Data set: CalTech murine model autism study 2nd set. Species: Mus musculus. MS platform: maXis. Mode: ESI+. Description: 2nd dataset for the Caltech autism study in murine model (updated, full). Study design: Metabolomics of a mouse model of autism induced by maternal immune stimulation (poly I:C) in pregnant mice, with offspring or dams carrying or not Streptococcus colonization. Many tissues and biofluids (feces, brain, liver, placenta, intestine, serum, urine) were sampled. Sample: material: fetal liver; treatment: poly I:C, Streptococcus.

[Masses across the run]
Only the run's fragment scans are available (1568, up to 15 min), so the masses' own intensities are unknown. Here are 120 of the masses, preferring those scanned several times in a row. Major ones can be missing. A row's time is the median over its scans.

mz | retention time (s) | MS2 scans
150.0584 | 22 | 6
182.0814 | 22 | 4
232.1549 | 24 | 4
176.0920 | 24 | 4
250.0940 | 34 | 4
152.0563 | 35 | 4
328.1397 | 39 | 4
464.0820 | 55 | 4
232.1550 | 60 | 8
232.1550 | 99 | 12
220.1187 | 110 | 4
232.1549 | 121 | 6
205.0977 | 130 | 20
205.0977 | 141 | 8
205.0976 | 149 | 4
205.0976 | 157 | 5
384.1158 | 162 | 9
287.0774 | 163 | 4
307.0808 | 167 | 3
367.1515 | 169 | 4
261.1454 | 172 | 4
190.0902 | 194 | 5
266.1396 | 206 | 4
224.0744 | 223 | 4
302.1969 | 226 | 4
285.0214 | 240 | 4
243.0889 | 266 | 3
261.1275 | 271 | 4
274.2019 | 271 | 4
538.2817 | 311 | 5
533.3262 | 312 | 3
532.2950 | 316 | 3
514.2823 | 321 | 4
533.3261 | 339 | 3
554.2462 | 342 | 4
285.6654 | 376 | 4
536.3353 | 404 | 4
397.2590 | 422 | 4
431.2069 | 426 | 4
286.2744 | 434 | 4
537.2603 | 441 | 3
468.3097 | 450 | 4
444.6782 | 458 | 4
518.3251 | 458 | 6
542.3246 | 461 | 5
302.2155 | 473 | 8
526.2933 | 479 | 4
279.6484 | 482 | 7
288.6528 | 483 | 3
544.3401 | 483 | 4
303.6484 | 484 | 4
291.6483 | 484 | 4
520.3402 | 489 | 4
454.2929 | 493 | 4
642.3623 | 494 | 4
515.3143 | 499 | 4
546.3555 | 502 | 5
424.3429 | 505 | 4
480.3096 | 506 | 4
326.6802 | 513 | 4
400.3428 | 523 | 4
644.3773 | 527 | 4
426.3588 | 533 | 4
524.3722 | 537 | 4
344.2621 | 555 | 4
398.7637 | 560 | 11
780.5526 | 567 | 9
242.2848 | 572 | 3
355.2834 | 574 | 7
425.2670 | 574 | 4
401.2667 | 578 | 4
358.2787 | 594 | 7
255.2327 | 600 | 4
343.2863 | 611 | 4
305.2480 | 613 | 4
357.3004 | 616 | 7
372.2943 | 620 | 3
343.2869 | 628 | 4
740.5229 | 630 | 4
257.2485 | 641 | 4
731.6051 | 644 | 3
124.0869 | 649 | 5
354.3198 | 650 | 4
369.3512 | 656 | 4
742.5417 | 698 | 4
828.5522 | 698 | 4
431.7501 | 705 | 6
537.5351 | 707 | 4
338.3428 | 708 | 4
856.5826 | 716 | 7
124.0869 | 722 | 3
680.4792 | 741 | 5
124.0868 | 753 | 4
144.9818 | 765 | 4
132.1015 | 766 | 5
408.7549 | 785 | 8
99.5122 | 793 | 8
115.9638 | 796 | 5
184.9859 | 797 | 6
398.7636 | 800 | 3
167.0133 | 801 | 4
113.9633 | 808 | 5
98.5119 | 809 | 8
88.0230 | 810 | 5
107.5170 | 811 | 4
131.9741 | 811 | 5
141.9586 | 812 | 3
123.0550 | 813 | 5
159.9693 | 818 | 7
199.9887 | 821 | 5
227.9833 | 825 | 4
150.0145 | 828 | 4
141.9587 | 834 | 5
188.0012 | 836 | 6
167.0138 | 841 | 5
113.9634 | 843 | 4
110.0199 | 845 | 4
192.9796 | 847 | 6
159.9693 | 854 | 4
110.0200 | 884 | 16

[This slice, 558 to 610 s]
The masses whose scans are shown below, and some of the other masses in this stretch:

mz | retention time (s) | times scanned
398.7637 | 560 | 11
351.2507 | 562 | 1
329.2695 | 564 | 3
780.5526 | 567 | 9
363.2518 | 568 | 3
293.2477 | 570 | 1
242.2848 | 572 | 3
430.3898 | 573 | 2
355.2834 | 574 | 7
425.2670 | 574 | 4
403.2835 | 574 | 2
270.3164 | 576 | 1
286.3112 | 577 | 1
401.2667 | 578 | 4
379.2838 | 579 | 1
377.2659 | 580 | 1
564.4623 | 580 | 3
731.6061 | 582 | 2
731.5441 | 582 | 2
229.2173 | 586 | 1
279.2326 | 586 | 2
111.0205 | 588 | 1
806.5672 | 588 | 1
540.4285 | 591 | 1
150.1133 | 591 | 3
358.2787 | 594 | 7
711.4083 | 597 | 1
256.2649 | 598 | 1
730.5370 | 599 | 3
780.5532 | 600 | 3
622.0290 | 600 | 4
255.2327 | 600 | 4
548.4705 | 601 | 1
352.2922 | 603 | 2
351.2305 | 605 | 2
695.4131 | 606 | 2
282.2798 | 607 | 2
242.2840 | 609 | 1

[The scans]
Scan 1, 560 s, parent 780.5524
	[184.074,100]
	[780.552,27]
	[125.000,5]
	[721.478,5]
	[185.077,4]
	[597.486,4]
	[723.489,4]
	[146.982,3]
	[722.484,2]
Likely formula C44H78NO8P ([M+H]+, ion C44H79NO8P+). Confidence 0.96. Class: Glycerophospholipids.
Fragment ions:
  125.000: C2H6O4P+
  184.074: C5H15NO4P+
  721.478: C41H70O8P+ (C3H9N lost)
  780.552: C44H79NO8P+ precursor

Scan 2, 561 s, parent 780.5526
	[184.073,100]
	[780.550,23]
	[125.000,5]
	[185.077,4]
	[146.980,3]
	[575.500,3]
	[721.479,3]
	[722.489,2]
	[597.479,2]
Likely formula C44H78NO8P ([M+H]+, ion C44H79NO8P+). Confidence 0.97. Class: Glycerophospholipids.
Fragment ions:
  125.000: C2H6O4P+
  184.073: C5H15NO4P+
  780.550: C44H79NO8P+ precursor

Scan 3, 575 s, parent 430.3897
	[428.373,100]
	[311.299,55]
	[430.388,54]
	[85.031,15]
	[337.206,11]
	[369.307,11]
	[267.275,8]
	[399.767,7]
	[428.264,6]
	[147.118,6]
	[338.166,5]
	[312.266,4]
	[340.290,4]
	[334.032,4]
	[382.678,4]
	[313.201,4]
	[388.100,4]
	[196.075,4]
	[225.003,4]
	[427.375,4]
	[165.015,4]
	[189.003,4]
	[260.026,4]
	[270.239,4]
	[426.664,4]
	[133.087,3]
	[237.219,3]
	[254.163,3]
Ion formula probably C25H52NO4+.

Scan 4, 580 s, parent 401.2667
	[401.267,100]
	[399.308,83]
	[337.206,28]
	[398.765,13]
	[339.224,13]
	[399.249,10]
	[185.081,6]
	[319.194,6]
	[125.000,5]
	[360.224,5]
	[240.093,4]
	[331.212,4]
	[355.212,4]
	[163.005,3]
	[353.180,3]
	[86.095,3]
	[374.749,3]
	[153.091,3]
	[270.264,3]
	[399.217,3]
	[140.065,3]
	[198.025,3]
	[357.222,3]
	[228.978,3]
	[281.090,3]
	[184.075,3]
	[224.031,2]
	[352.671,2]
Ion formula probably C23H38NaO4+. This ion alone may not settle the call. Much of the strong signal is not assigned to this ion.

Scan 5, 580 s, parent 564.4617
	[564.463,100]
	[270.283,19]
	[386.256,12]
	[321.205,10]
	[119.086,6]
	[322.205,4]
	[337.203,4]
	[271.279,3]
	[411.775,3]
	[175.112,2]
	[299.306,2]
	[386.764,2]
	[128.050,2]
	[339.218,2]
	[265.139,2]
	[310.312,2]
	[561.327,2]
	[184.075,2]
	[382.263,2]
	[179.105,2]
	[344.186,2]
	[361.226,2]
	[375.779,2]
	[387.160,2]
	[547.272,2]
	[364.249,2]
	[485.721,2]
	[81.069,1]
Fragments with one fitting formula: 128.050 C9H6N+, 119.086 C9H11+. Formula: undetermined. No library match.

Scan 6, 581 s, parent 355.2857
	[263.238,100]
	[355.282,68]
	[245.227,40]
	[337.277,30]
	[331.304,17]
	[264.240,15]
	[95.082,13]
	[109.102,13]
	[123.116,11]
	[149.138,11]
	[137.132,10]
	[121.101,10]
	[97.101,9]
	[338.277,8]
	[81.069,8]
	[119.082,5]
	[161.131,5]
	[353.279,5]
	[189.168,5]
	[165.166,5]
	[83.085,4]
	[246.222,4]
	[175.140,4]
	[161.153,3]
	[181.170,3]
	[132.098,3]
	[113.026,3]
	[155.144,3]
Likely the lipid MG 18:2 (C21H38O4, [M+H]+). Confidence 0.88.
Fragment ions:
  81.069: C6H9+
  83.085: C6H11+
  97.101: C7H13+
  109.102: C8H13+
  121.101: C9H13+
  137.132: C10H17+
  245.227: C18H29+
  263.238: C18H31O+ (C3H8O3 lost)

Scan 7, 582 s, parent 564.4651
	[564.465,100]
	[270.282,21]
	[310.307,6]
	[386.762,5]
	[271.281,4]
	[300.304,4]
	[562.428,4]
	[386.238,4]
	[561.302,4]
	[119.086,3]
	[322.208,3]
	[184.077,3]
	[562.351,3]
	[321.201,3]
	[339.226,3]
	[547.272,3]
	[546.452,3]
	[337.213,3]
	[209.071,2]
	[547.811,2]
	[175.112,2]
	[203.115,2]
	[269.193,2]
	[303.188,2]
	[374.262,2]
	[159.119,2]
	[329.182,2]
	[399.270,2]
Precursor loses H2O to 546.452. Fragments with one fitting formula: 119.086 C9H11+. Formula: undetermined. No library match.

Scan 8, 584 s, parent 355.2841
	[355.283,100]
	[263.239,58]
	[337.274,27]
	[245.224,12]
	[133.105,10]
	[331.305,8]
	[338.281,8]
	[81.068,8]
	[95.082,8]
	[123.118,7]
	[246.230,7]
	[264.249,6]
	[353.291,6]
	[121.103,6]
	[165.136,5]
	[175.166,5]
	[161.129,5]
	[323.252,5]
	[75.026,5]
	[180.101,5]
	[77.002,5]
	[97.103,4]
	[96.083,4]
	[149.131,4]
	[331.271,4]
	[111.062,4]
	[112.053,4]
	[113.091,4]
Composition C21H39O4+; not identified further.

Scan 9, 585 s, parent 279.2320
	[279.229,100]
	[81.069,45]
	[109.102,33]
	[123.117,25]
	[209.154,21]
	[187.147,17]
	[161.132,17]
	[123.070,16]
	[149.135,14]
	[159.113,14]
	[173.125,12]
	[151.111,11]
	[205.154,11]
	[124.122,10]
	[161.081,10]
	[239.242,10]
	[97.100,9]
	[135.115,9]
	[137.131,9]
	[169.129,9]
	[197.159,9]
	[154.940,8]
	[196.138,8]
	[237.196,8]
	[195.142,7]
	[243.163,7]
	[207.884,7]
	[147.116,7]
Fragments with one fitting formula: 123.117 C9H15+, 109.102 C8H13+, 97.100 C7H13+. Ranked ion formulas (unconfirmed): C18H31O2+ 0.48. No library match.

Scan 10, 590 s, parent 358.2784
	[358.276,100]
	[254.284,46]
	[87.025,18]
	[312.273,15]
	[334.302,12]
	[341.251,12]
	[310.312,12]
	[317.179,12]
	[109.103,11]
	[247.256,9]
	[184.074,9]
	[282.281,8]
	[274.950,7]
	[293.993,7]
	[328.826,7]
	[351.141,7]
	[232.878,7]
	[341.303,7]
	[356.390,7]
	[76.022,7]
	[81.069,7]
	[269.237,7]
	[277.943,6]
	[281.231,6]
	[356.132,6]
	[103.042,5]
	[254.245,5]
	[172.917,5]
Precursor loses NH3 to 341.251, CH2O2 to 312.273. Formula: undetermined. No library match.

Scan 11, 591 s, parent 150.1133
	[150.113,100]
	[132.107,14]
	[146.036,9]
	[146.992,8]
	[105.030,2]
Ion formula probably C6H16NO3+.

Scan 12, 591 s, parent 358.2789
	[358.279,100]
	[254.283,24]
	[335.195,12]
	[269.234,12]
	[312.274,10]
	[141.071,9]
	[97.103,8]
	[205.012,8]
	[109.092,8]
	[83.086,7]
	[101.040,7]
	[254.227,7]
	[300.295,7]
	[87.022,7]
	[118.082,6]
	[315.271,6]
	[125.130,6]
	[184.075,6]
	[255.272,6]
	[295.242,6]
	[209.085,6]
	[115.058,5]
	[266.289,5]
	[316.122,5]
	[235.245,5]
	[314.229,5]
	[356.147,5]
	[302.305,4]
Precursor loses HNCO to 315.271, CH2O2 to 312.274. Fragments with one fitting formula: 141.071 C11H9+, 83.086 C6H11+. Formula: undetermined. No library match.

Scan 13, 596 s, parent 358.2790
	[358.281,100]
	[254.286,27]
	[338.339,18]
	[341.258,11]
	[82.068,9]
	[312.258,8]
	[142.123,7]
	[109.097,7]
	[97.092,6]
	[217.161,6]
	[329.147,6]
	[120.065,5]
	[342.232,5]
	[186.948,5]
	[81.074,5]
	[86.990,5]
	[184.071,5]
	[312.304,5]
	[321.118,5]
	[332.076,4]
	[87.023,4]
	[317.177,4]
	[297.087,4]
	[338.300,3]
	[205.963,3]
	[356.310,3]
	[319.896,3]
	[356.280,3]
Fragments with one fitting formula: 142.123 C8H16NO+, 120.065 C4H10NO3+. Formula: undetermined. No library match.

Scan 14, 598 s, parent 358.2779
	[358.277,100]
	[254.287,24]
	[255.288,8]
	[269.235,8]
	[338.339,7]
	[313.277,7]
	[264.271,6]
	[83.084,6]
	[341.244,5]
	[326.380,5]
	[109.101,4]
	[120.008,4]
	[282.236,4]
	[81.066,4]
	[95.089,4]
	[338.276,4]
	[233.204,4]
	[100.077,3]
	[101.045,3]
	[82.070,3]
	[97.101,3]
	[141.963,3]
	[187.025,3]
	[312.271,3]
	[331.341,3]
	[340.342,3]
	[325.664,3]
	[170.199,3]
Precursor loses CH2O2 to 312.271. Fragments with one fitting formula: 109.101 C8H13+, 97.101 C7H13+, 83.084 C6H11+. Formula: undetermined. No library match.

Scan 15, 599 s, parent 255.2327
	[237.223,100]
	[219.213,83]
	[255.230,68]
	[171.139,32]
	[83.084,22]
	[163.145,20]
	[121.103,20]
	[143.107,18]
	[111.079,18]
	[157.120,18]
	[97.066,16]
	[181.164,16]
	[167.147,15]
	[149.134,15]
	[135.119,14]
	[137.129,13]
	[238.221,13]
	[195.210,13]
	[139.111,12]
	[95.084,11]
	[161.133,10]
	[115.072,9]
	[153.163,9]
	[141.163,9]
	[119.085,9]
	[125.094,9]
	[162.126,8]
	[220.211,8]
Composition C16H31O2+; not identified further.

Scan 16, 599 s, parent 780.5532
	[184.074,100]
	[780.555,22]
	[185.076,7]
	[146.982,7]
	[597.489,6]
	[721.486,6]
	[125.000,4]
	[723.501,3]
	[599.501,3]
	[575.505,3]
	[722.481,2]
Ion formula probably C42H80NNaO8P+. Confidence 0.62.
Fragment ions:
  146.982: C2H5NaO4P+
  780.555: C42H80NNaO8P+ precursor

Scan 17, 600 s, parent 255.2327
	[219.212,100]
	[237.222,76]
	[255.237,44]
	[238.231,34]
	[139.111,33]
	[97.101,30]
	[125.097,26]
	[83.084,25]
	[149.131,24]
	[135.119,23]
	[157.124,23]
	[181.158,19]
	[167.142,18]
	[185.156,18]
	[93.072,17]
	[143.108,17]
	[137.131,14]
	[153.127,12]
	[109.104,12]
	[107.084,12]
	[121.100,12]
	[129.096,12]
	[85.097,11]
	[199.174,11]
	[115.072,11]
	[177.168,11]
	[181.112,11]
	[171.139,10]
Composition C16H31O2+; not identified further. Confidence 1.00.
Fragment ions:
  97.101: C7H13+
  107.084: C8H11+
  125.097: C8H13O+
  139.111: C9H15O+
  143.108: C8H15O2+
  153.127: C10H17O+
  167.142: C11H19O+ (C5H12O lost)
  181.158: C12H21O+ (C4H10O lost)
  219.212: C16H27+ (2 H2O lost)
  237.222: C16H29O+ (H2O lost)

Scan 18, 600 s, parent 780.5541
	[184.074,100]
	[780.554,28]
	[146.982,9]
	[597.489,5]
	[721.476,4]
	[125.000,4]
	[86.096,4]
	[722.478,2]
Ion formula probably C42H80NNaO8P+. Confidence 0.62. Class: Glycerophospholipids.
Fragment ions:
  146.982: C2H5NaO4P+
  721.476: C39H71NaO8P+ (C3H9N lost)
  780.554: C42H80NNaO8P+ precursor

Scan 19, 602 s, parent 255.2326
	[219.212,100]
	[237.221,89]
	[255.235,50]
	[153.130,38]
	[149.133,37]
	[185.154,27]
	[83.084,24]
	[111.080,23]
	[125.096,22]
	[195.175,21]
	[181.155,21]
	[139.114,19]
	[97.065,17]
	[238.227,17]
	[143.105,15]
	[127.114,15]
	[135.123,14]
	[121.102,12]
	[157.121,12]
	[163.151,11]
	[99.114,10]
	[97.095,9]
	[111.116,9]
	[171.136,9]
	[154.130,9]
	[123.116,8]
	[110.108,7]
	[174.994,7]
Precursor loses H2O to 237.221, 2 H2O to 219.212. Fragments with one fitting formula: 111.116 C8H15+. Formula: undetermined. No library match.

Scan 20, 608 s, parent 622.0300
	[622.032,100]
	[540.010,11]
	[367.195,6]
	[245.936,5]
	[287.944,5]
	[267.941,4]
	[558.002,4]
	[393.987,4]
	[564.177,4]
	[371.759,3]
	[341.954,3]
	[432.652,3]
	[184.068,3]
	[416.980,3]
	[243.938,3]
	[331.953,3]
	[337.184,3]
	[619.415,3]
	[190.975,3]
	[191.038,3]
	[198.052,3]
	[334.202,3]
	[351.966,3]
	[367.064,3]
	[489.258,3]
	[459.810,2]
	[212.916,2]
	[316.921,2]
Formula: undetermined. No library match.

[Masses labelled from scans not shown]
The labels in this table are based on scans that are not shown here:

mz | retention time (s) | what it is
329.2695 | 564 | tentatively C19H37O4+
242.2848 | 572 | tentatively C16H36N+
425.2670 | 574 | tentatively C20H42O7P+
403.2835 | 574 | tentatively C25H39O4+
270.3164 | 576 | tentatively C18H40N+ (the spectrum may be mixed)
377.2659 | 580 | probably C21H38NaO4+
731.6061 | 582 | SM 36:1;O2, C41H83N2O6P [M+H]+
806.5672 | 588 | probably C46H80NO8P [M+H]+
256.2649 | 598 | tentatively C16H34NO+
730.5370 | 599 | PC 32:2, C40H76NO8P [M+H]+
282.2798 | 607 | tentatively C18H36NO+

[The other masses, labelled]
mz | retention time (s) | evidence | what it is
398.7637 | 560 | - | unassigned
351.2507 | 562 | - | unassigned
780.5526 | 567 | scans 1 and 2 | probably C44H78NO8P [M+H]+
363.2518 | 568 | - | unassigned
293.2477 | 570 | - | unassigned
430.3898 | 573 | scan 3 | tentatively C25H52NO4+
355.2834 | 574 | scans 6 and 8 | likely MG 18:2, C21H38O4 [M+H]+
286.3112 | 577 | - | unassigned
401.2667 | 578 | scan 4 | tentatively C23H38NaO4+ (the spectrum may be mixed)
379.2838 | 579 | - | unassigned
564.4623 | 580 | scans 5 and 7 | unassigned
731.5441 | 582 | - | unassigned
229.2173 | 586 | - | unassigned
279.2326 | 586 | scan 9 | unassigned
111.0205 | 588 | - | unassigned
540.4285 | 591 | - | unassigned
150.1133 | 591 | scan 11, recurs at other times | tentatively C6H16NO3+ (perhaps background, or a peak's tail)
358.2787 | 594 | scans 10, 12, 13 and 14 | unassigned
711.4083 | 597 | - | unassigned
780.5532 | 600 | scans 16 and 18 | tentatively C42H80NNaO8P+
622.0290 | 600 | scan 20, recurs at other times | unassigned (perhaps background, or a peak's tail)
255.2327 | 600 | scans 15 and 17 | probably C16H31O2+
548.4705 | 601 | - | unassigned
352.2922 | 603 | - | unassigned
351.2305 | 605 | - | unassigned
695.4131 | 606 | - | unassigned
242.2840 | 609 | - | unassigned